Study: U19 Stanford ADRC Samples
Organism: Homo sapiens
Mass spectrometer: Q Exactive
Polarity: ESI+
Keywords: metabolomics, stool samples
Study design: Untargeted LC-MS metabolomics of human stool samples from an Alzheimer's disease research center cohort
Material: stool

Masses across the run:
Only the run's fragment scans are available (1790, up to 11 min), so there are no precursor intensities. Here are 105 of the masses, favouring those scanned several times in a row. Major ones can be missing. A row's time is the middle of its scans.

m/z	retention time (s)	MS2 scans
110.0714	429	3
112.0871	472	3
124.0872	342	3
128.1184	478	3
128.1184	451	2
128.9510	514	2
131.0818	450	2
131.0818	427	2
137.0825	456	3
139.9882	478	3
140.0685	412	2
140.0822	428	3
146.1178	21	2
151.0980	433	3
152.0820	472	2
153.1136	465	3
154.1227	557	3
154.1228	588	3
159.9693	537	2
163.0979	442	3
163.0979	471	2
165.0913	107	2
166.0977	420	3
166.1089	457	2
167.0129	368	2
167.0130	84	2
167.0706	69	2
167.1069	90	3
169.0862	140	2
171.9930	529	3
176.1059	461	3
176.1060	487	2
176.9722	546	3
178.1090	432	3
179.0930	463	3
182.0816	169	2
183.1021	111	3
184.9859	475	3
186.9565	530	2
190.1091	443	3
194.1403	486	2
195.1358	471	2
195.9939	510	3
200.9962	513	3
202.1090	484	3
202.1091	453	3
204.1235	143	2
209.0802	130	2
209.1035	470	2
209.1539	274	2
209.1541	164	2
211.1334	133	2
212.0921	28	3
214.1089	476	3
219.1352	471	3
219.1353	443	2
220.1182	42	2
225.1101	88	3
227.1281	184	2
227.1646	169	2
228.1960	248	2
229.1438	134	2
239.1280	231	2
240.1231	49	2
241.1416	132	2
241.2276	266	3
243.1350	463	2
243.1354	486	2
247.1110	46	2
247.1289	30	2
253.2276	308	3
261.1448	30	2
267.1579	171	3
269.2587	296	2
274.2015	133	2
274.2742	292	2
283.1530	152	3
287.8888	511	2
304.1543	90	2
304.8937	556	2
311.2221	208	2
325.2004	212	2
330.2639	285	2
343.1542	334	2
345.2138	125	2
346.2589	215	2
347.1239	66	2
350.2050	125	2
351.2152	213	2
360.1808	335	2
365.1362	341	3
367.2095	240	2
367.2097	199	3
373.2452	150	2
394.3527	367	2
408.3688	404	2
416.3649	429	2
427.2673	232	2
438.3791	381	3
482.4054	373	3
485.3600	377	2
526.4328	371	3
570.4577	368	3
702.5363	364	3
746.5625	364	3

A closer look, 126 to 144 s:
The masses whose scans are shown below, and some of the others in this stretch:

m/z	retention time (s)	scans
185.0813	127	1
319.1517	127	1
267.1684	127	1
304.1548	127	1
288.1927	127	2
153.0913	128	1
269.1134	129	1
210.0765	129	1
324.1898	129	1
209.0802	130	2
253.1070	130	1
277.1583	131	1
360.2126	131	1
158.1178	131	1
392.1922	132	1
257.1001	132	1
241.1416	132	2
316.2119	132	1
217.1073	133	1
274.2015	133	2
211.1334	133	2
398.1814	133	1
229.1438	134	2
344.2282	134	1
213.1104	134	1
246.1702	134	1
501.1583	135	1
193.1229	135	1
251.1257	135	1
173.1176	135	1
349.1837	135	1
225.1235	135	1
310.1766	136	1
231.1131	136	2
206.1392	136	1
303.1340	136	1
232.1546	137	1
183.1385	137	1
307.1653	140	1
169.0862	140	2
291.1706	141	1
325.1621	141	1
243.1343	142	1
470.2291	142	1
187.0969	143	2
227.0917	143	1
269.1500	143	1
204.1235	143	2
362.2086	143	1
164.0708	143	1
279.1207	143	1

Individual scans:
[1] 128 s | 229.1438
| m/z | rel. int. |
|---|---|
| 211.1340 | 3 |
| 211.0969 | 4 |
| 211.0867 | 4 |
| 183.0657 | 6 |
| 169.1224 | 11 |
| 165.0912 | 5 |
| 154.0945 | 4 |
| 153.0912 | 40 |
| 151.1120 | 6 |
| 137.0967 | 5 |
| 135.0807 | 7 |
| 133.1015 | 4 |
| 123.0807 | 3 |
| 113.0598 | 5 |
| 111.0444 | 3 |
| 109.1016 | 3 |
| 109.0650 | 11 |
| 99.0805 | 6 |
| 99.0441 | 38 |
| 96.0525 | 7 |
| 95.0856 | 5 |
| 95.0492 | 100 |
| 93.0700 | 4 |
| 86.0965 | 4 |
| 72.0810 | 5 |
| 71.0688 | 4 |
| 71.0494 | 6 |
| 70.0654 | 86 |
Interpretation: Neutral losses: C2H4O2 to 169.1224. Fragments with one fitting formula: 169.1224 C10H17O2+, 151.1120 C10H15O+, 137.0967 C9H13O+, 113.0598 C6H9O2+, 109.0650 C7H9O+, 99.0805 C6H11O+, 99.0441 C5H7O2+, 95.0492 C6H7O+, 71.0494 C4H7O+, 70.0654 C4H8N+. Possible markers: 70.0654 (proline immonium). No formula scored well. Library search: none.

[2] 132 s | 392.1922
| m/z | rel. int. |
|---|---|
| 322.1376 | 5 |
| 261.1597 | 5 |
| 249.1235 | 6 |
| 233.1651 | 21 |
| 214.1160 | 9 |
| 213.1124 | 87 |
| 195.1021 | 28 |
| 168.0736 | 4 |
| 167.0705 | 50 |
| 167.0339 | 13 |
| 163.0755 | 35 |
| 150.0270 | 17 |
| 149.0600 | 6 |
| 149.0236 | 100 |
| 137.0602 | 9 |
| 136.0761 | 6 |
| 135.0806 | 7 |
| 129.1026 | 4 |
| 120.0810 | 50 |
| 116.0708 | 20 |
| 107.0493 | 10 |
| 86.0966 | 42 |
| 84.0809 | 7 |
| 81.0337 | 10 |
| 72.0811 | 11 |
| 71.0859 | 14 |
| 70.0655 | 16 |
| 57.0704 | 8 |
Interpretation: The ion is C17H30NO9+. (p = 0.98).
Peaks: 57.0704: C4H9+ | 71.0859: C5H11+ | 81.0337: C5H5O+ | 107.0493: C7H7O+ | 135.0806: C9H11O+ | 137.0602: C8H9O2+ | 149.0236: C8H5O3+ | 149.0600: C9H9O2+ | 163.0755: C10H11O2+ | 167.0339: C8H7O4+ | 167.0705: C9H11O3+ | 195.1021: C11H15O3+ | 213.1124: C11H17O4+

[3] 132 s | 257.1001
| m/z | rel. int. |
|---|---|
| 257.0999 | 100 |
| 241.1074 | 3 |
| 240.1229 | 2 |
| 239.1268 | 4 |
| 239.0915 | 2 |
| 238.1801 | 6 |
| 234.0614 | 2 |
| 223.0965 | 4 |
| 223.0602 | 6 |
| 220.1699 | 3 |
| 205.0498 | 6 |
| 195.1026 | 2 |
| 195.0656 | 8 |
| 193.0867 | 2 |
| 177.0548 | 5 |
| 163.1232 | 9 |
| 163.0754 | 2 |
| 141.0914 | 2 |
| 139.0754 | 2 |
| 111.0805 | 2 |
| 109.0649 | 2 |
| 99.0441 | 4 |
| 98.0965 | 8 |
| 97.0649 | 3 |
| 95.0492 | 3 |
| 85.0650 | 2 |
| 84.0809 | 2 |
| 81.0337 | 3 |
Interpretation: Fragments with one fitting formula: 141.0914 C8H13O2+, 111.0805 C7H11O+, 109.0649 C7H9O+, 99.0441 C5H7O2+, 98.0965 C6H12N+, 97.0649 C6H9O+, 95.0492 C6H7O+, 85.0650 C5H9O+, 84.0809 C5H10N+, 81.0337 C5H5O+. Possible markers: 84.0809 (lysine or pipecolate immonium). No formula scored well. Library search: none.

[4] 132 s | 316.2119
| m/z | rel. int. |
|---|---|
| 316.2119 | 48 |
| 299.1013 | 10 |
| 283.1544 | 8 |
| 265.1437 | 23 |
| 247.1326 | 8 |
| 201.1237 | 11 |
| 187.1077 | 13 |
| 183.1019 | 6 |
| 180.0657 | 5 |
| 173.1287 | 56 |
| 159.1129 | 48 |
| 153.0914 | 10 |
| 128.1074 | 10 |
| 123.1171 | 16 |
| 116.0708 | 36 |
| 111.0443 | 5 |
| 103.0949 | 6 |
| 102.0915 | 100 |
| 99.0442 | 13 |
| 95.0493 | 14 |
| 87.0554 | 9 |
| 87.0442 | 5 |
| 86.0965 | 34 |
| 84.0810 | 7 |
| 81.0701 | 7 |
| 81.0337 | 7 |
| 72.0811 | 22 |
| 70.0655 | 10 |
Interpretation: C16H30NO5+; most likely C16H29NO5 as [M+H]+. No structure assigned. This scan alone may not settle the call. (p = 0.73).
Ranked candidates for C16H29NO5 [M+H]+: COC(=O)CCC(=O)OCCN1C(C)(C)CC(O)CC1(C)C 0.11 | not listed 0.89
Peaks: 70.0655: C4H8N+ | 72.0811: C4H10N+ | 81.0337: C5H5O+ | 81.0701: C6H9+ | 84.0810: C5H10N+ | 86.0965: C5H12N+ | 87.0442: C4H7O2+ | 95.0493: C6H7O+ | 99.0442: C5H7O2+ | 102.0915: C5H12NO+ | 111.0443: C6H7O2+ | 116.0708: C5H10NO2+ | 123.1171: C9H15+ | 128.1074: C7H14NO+ | 153.0914: C9H13O2+ | 183.1019: C10H15O3+ | 316.2119: C16H30NO5+ precursor

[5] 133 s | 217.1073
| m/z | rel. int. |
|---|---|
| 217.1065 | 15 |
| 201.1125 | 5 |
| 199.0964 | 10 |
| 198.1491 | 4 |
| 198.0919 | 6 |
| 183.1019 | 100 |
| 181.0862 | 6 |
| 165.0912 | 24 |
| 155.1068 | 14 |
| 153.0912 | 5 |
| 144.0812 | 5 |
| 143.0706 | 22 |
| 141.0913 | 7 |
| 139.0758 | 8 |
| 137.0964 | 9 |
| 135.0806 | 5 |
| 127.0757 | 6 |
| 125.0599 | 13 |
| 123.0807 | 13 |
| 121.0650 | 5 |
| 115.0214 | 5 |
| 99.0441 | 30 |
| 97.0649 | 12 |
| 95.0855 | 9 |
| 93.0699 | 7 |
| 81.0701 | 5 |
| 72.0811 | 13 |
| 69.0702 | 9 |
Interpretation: The ion is C10H17O5+.

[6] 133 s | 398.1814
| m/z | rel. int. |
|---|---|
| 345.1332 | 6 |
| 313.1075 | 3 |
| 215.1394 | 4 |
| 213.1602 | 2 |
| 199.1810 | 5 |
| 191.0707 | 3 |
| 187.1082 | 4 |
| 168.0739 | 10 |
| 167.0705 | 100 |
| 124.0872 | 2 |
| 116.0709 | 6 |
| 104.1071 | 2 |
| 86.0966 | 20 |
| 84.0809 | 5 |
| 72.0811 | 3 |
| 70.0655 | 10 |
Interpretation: C19H28NO8+; most likely C19H24O8 as [M+NH4]+. No structure assigned. (p = 0.92).
Ranked candidates for C19H24O8 [M+NH4]+: 1,2-bis(4-hydroxy-3,5-dimethoxyphenyl)propane-1,3-diol, COc1cc(C(O)C(CO)c2cc(OC)c(O)c(OC)c2)cc(OC)c1O 0.08 | COc1cc(CO)ccc1OC(CO)C(O)c1cc(OC)c(O)c(OC)c1 0.05 | not listed 0.87
Peaks: 167.0705: C9H11O3+ | 345.1332: C19H21O6+

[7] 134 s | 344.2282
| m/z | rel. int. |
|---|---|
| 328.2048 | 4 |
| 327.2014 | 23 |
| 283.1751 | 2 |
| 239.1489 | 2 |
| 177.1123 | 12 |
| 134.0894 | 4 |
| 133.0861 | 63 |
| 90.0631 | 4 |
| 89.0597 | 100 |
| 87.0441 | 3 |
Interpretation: Best structure, with high confidence: heptaethylene glycol, OCCOCCOCCOCCOCCOCCOCCO (C14H30O8, [M+NH4]+). (p = 0.96). Likely class: Organooxygen compounds.
Ranked candidates for C14H30O8 [M+NH4]+: heptaethylene glycol, OCCOCCOCCOCCOCCOCCOCCO 0.96 | not listed 0.04
Peaks: 89.0597: C4H9O2+ (*CCOCCO) | 133.0861: C6H13O3+ (*CCOCCOCCO) | 177.1123: C8H17O4+ (*CCOCCOCCOCCO) | 327.2014: C14H31O8+

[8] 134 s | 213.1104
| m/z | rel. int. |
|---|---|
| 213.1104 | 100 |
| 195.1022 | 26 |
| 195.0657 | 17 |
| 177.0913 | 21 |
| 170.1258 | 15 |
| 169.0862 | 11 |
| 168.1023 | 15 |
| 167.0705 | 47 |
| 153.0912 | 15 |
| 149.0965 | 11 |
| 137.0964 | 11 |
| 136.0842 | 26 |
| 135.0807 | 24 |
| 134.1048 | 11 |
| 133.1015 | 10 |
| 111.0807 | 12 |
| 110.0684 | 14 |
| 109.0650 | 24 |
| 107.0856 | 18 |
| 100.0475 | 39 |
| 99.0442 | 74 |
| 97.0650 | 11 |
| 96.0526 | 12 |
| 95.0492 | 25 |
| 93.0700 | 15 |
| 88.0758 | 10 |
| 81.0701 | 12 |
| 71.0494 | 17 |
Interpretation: C9H18NaO4+; most likely C9H18O4 as [M+Na]+. No structure assigned. Another ion of the same compound would help confirm this. (p = 0.83).
Peaks: 71.0494: C4H7O+ | 81.0701: C6H9+ | 93.0700: C7H9+ | 95.0492: C6H7O+ | 97.0650: C6H9O+ | 99.0442: C5H7O2+ | 107.0856: C8H11+ | 109.0650: C7H9O+ | 111.0807: C7H11O+ | 135.0807: C9H11O+ | 137.0964: C9H13O+ | 153.0912: C9H13O2+ | 213.1104: C9H18NaO4+ precursor

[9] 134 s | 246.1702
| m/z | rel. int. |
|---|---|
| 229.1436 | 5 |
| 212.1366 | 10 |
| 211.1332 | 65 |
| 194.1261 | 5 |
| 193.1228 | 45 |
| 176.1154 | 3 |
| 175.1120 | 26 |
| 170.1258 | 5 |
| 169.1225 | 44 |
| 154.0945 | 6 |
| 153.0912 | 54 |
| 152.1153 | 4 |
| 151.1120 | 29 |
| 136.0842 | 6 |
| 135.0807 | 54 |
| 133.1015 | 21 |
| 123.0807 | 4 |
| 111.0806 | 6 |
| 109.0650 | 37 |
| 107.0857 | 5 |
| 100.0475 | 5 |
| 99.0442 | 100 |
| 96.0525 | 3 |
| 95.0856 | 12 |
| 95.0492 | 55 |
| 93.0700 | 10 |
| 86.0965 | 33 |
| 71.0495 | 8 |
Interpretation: The ion is C12H24NO4+. (p = 1.00).
Peaks: 71.0495: C4H7O+ | 93.0700: C7H9+ | 95.0492: C6H7O+ | 95.0856: C7H11+ | 99.0442: C5H7O2+ | 107.0857: C8H11+ | 109.0650: C7H9O+ | 111.0806: C7H11O+ | 123.0807: C8H11O+ | 133.1015: C10H13+ | 135.0807: C9H11O+ | 151.1120: C10H15O+ | 153.0912: C9H13O2+ | 169.1225: C10H17O2+ | 175.1120: C12H15O+ | 193.1228: C12H17O2+ | 211.1332: C12H19O3+ | 229.1436: C12H21O4+

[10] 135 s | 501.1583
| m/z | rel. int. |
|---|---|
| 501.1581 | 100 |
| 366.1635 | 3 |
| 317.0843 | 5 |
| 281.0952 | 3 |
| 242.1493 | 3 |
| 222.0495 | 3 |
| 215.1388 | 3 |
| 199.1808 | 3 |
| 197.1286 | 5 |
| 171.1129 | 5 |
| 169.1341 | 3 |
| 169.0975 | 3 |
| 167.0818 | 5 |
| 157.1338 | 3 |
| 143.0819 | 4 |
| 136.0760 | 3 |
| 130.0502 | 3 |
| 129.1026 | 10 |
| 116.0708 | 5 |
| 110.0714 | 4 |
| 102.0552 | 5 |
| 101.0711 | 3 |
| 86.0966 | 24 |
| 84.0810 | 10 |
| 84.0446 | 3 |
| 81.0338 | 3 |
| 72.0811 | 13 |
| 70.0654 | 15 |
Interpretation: Fragments with one fitting formula: 171.1129 C8H15N2O2+, 169.1341 C9H17N2O+, 169.0975 C8H13N2O2+, 167.0818 C8H11N2O2+, 157.1338 C8H17N2O+, 143.0819 C6H11N2O2+, 136.0760 C8H10NO+, 130.0502 C5H8NO3+, 129.1026 C6H13N2O+, 116.0708 C5H10NO2+, 110.0714 C5H8N3+, 102.0552 C4H8NO2+, 101.0711 C4H9N2O+, 86.0966 C5H12N+, 84.0810 C5H10N+, 84.0446 C4H6NO+, 81.0338 C5H5O+, 72.0811 C4H10N+, 70.0654 C4H8N+. Possible markers: 110.0714 (histidine immonium), 86.0966 (leucine or isoleucine immonium), 84.0810 (lysine or pipecolate immonium). No formula scored well. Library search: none.

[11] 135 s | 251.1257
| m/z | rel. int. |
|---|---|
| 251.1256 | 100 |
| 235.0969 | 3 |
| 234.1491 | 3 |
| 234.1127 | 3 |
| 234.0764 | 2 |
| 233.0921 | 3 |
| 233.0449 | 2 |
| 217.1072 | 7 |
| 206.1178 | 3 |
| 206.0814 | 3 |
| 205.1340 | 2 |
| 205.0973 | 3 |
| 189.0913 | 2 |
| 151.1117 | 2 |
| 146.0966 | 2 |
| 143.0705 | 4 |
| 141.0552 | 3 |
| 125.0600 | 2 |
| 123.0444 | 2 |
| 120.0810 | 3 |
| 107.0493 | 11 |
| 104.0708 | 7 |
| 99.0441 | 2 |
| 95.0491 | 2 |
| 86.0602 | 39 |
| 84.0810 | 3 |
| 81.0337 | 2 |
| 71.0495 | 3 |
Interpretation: The ion is C12H20NaO4+. Another ion of the same compound would help confirm this.

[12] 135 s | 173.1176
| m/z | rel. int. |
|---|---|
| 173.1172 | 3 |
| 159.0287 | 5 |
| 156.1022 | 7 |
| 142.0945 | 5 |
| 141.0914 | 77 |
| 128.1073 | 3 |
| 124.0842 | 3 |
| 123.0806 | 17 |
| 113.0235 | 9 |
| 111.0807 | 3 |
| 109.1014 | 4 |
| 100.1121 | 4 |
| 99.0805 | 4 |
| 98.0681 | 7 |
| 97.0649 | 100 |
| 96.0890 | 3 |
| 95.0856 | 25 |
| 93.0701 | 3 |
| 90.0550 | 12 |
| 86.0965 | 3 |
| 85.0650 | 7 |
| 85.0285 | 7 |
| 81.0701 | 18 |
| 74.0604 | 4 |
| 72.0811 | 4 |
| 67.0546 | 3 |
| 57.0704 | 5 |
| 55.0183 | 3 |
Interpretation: The ion is C9H17O3+. (p = 1.00).
Peaks: 57.0704: C4H9+ | 81.0701: C6H9+ | 85.0285: C4H5O2+ | 85.0650: C5H9O+ | 95.0856: C7H11+ | 97.0649: C6H9O+ | 123.0806: C8H11O+ | 141.0914: C8H13O2+ | 173.1172: C9H17O3+ precursor

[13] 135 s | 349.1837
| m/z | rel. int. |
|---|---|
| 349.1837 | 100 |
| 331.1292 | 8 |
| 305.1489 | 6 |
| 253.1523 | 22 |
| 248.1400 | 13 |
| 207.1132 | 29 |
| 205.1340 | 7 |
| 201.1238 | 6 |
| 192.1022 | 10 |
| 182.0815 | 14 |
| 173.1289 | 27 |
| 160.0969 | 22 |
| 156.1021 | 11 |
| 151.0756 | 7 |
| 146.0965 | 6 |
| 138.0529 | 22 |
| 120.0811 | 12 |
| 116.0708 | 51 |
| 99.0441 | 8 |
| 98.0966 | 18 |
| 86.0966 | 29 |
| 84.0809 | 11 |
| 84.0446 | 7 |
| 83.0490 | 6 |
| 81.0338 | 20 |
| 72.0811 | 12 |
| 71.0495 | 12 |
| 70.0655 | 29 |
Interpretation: Elutes with scan 7, and the two masses fit one molecule, C14H30O8, as [M+NH4]+ there and [M+Na]+ here. Going by this scan only: Fragments with one fitting formula: 173.1289 C8H17N2O2+, 160.0969 C7H14NO3+, 156.1021 C8H14NO2+, 146.0965 C10H12N+, 120.0811 C8H10N+, 116.0708 C5H10NO2+, 99.0441 C5H7O2+, 98.0966 C6H12N+, 86.0966 C5H12N+, 84.0809 C5H10N+, 84.0446 C4H6NO+, 83.0490 C5H7O+, 81.0338 C5H5O+, 72.0811 C4H10N+, 71.0495 C4H7O+, 70.0655 C4H8N+. Possible markers: 120.0811 (phenylalanine immonium), 86.0966 (leucine or isoleucine immonium), 84.0809 (lysine or pipecolate immonium). No formula scored well. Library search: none.

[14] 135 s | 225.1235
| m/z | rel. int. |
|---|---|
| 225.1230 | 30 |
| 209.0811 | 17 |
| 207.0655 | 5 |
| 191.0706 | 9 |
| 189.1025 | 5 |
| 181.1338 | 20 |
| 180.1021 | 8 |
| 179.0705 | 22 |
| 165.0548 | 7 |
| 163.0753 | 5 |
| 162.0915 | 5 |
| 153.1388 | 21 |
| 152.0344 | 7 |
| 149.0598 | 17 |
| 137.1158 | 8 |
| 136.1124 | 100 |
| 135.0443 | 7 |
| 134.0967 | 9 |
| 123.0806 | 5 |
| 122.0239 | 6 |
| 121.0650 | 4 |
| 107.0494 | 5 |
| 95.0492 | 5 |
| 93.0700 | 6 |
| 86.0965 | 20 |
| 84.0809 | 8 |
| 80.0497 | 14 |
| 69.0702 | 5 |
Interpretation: C11H17N2O3+; most likely C11H16N2O3 as [M+H]+. No structure assigned. (p = 0.91).
Ranked candidates for C11H16N2O3 [M+H]+: NCCCCCn1c(C=O)ccc1C(=O)O (in silico) 0.12 | not listed 0.88
Peaks: 69.0702: C5H9+ | 80.0497: C5H6N+ | 84.0809: C5H10N+ | 86.0965: C5H12N+ | 93.0700: C7H9+ | 95.0492: C6H7O+ | 107.0494: C7H7O+ | 121.0650: C8H9O+ | 122.0239: C6H4NO2+ | 123.0806: C8H11O+ | 134.0967: C9H12N+ | 135.0443: C8H7O2+ | 136.1124: C9H14N+ | 149.0598: C9H9O2+ | 152.0344: C7H6NO3+ | 153.1388: C9H17N2+ | 162.0915: C10H12NO+ | 163.0753: C10H11O2+ | 165.0548: C9H9O3+ | 179.0705: C10H11O3+ | 180.1021: C10H14NO2+ | 181.1338: C10H17N2O+ | 189.1025: C11H13N2O+ | 225.1230: C11H17N2O3+ precursor

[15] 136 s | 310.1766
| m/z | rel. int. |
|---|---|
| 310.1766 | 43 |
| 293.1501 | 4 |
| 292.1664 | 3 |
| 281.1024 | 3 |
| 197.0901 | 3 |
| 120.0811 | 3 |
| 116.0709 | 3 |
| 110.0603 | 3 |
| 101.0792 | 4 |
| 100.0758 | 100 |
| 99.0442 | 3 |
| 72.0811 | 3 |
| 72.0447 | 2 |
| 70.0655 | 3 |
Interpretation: Ion formula probably C15H24N3O4+. (p = 0.66).
Ranked candidates: 2-amino-4-methoxy-5-(3-morpholin-4-ylpropoxy)benzamide, COc1cc(N)c(C(N)=O)cc1OCCCN1CCOCC1 as [M+H]+ 0.10 | 2-[(2-morpholin-4-ylacetyl)amino]-3-phenylpropanoic acid, O=C(CN1CCOCC1)NC(Cc1ccccc1)C(=O)O as [M+NH4]+ 0.09 | not listed 0.81
Peaks: 100.0758: C5H10NO+ | 310.1766: C15H24N3O4+ precursor

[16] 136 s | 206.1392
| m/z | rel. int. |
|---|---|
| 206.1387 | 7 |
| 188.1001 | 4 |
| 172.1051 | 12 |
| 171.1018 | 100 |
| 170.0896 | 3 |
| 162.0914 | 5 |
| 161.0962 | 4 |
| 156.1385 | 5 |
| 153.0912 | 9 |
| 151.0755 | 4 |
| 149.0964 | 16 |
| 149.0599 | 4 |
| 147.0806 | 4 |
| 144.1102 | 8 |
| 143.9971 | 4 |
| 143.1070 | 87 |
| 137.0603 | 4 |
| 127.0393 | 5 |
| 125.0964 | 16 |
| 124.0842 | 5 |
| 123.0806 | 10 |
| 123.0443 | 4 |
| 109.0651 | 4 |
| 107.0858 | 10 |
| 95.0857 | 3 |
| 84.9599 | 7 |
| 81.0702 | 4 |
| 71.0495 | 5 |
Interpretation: C9H20NO4+; most likely C9H16O4 as [M+NH4]+. No structure assigned. (p = 0.93).
Ranked candidates for C9H16O4 [M+NH4]+: 2-hydroxy-7-methyl-6-oxooctanoic acid, CC(C)C(=O)CCCC(O)C(=O)O 0.05 | 2-propan-2-ylhexanedioic acid, CC(C)C(CCCC(=O)O)C(=O)O 0.05 | Azelaic acid, O=C(O)CCCCCCCC(=O)O 0.04 | 2-hydroxy-3-methyl-3-(oxolan-2-yl)butanoic acid, CC(C)(C1CCCO1)C(O)C(=O)O 0.03 | 2-hydroxy-5-methyl-2-(2-oxoethyl)hexanoic acid, CC(C)CCC(O)(CC=O)C(=O)O 0.03 | not listed 0.80
Peaks: 71.0495: C4H7O+ | 107.0858: C8H11+ | 109.0651: C7H9O+ | 123.0806: C8H11O+ | 125.0964: C8H13O+ | 143.1070: C8H15O2+ | 153.0912: C9H13O2+ | 171.1018: C9H15O3+ | 206.1387: C9H20NO4+ precursor

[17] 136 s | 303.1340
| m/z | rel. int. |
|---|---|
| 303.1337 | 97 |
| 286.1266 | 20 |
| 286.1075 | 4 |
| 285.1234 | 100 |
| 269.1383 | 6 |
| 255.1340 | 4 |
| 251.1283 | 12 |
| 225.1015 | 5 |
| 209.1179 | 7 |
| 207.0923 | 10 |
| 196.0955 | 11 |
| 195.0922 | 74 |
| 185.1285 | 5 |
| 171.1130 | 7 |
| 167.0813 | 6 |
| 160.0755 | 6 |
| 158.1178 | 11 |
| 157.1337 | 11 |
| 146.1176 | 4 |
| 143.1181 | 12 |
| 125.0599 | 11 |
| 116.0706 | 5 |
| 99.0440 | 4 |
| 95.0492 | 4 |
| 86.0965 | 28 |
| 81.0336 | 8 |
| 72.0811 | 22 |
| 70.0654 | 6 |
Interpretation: Tentatively Aspergillspin B, OCC(O)C(O)CC(O)c1nccc2c1[nH]c1ccccc12 (C16H18N2O4, [M+H]+). (p = 0.60).
Ranked candidates for C16H18N2O4 [M+H]+: Aspergillspin B, OCC(O)C(O)CC(O)c1nccc2c1[nH]c1ccccc12 0.60 | not listed 0.40
Peaks: 70.0654: C4H8N+ | 72.0811: C4H10N+ | 81.0336: C5H5O+ | 86.0965: C5H12N+ | 99.0440: C5H7O2+ | 116.0706: C5H10NO2+ | 125.0599: C7H9O2+ | 160.0755: C10H10NO+ | 167.0813: C8H11N2O2+ | 171.1130: C8H15N2O2+ | 195.0922: C13H11N2+ | 207.0923: C14H11N2+ | 209.1179: C12H17O3+ | 285.1234: C16H17N2O3+ | 286.1075: C16H16NO4+ | 303.1337: C16H19N2O4+ precursor

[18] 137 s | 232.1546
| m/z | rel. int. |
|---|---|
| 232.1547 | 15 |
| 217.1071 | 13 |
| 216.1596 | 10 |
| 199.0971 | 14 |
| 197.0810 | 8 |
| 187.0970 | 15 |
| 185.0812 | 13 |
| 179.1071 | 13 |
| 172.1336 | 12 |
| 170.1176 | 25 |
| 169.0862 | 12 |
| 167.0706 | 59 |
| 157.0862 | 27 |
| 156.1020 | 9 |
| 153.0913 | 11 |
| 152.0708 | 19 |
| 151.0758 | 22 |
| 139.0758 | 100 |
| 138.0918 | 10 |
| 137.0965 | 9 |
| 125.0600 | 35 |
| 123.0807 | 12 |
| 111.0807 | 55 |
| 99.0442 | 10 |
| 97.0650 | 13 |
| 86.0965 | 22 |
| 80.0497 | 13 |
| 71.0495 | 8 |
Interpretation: The ion is C11H22NO4+. (p = 1.00).
Peaks: 71.0495: C4H7O+ | 97.0650: C6H9O+ | 99.0442: C5H7O2+ | 111.0807: C7H11O+ | 123.0807: C8H11O+ | 125.0600: C7H9O2+ | 137.0965: C9H13O+ | 139.0758: C8H11O2+ | 151.0758: C9H11O2+ | 152.0708: C8H10NO2+ | 153.0913: C9H13O2+ | 156.1020: C8H14NO2+ | 157.0862: C8H13O3+ | 169.0862: C9H13O3+ | 170.1176: C9H16NO2+ | 172.1336: C9H18NO2+ | 179.1071: C11H15O2+ | 187.0970: C9H15O4+ | 232.1547: C11H22NO4+ precursor

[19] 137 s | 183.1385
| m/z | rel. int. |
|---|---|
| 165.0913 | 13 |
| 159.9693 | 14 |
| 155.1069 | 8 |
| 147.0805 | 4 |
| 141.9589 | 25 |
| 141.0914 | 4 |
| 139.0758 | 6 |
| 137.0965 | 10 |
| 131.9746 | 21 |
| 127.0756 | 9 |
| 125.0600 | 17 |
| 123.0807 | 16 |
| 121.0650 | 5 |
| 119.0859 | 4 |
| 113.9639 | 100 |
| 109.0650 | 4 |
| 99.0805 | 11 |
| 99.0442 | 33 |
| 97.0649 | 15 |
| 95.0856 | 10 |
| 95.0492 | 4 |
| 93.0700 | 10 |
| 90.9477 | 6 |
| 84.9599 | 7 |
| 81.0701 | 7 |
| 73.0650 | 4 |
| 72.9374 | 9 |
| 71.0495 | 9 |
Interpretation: Ion formula probably C11H19O2+. Another ion of the same compound would help confirm this. Much of the strong signal is not assigned to this ion.

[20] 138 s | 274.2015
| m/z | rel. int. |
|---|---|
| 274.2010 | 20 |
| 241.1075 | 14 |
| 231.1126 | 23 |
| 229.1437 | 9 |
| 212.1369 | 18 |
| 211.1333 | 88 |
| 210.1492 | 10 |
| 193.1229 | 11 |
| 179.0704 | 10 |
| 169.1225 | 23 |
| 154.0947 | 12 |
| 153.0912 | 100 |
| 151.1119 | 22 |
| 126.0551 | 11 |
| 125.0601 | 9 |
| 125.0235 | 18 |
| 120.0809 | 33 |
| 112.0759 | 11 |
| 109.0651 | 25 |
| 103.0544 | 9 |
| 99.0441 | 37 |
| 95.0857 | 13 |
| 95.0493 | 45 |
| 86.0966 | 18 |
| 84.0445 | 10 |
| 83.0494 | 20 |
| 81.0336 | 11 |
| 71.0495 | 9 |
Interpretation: Ion formula probably C14H28NO4+. (p = 0.69).
Peaks: 71.0495: C4H7O+ | 81.0336: C5H5O+ | 83.0494: C5H7O+ | 95.0493: C6H7O+ | 95.0857: C7H11+ | 99.0441: C5H7O2+ | 103.0544: C8H7+ | 109.0651: C7H9O+ | 125.0235: C6H5O3+ | 125.0601: C7H9O2+ | 169.1225: C10H17O2+ | 193.1229: C12H17O2+ | 210.1492: C12H20NO2+ | 211.1333: C12H19O3+ | 229.1437: C12H21O4+ | 274.2010: C14H28NO4+ precursor

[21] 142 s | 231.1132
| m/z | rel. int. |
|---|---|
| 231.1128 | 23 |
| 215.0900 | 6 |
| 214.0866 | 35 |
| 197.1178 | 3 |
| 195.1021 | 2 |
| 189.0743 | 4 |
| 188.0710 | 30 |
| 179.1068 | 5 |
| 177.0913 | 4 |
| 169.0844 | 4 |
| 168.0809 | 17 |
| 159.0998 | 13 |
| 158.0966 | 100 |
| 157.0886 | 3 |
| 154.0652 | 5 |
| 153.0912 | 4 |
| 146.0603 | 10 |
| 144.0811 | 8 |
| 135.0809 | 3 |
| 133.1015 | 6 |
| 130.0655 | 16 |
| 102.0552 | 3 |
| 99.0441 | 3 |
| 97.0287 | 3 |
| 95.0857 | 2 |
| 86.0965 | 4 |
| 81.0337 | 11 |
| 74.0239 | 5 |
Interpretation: C13H14N2O2, [M+H]+: Tetrahydroharman-3-carboxylic acid or an isomer (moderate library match). CC1NC(C(=O)O)Cc2c1[nH]c1ccccc21. Belongs to Alkaloids and derivatives / Harmala alkaloids.
Peaks: 74.0239: C2H4NO2+ | 102.0552: C4H8NO2+ | 130.0655: C9H8N+ | 144.0811: C10H10N+ | 146.0603: C9H8NO+ | 154.0652: C11H8N+ | 158.0966: C11H12N+ | 168.0809: C12H10N+ | 188.0710: C11H10NO2+ | 214.0866: C13H12NO2+ | 231.1128: C13H15N2O2+ precursor

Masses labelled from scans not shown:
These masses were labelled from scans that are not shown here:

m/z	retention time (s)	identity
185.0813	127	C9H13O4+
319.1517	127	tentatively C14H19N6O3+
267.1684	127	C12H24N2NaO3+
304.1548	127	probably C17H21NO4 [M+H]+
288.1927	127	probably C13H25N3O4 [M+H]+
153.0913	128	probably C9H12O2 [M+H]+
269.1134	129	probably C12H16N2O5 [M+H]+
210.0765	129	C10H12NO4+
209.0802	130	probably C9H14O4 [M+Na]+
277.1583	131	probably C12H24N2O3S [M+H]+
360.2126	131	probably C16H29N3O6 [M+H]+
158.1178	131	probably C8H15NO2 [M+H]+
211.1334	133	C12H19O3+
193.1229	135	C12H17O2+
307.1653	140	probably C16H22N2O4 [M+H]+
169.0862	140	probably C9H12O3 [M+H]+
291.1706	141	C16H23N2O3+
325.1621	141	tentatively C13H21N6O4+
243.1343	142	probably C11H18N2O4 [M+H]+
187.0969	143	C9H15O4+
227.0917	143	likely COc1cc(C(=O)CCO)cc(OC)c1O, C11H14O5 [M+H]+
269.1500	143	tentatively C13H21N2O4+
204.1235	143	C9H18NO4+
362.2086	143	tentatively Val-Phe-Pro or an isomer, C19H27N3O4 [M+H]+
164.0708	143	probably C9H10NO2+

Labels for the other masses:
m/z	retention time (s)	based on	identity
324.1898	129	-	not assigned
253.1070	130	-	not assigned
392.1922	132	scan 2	C17H30NO9+
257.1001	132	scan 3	not assigned
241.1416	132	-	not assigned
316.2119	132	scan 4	probably C16H29NO5 [M+H]+
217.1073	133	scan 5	probably C10H17O5+
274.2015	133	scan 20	tentatively C14H28NO4+
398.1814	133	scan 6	probably C19H24O8 [M+NH4]+
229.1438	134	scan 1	not assigned
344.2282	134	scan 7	heptaethylene glycol, C14H30O8 [M+NH4]+, usually a lab contaminant
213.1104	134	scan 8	probably C9H18O4 [M+Na]+
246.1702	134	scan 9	C12H24NO4+
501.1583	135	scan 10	not assigned
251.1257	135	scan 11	probably C12H20NaO4+
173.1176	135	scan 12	C9H17O3+
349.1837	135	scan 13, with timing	probably [M+Na]+ of the molecule that gives 344.2282 (heptaethylene glycol), usually a lab contaminant
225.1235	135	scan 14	probably C11H16N2O3 [M+H]+
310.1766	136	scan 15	tentatively C15H24N3O4+
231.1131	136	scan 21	tentatively Tetrahydroharman-3-carboxylic acid or an isomer, C13H14N2O2 [M+H]+
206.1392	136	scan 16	probably C9H16O4 [M+NH4]+
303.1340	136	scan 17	tentatively Aspergillspin B, C16H18N2O4 [M+H]+
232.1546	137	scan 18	C11H22NO4+
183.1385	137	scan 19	tentatively C11H19O2+ (the spectrum may be mixed)
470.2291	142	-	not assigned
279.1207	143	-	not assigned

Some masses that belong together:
- At 134 s, 2 masses probably come from one molecule, heptaethylene glycol (C14H30O8), usually a lab contaminant: 344.2282 [M+NH4]+ and 349.1837 [M+Na]+.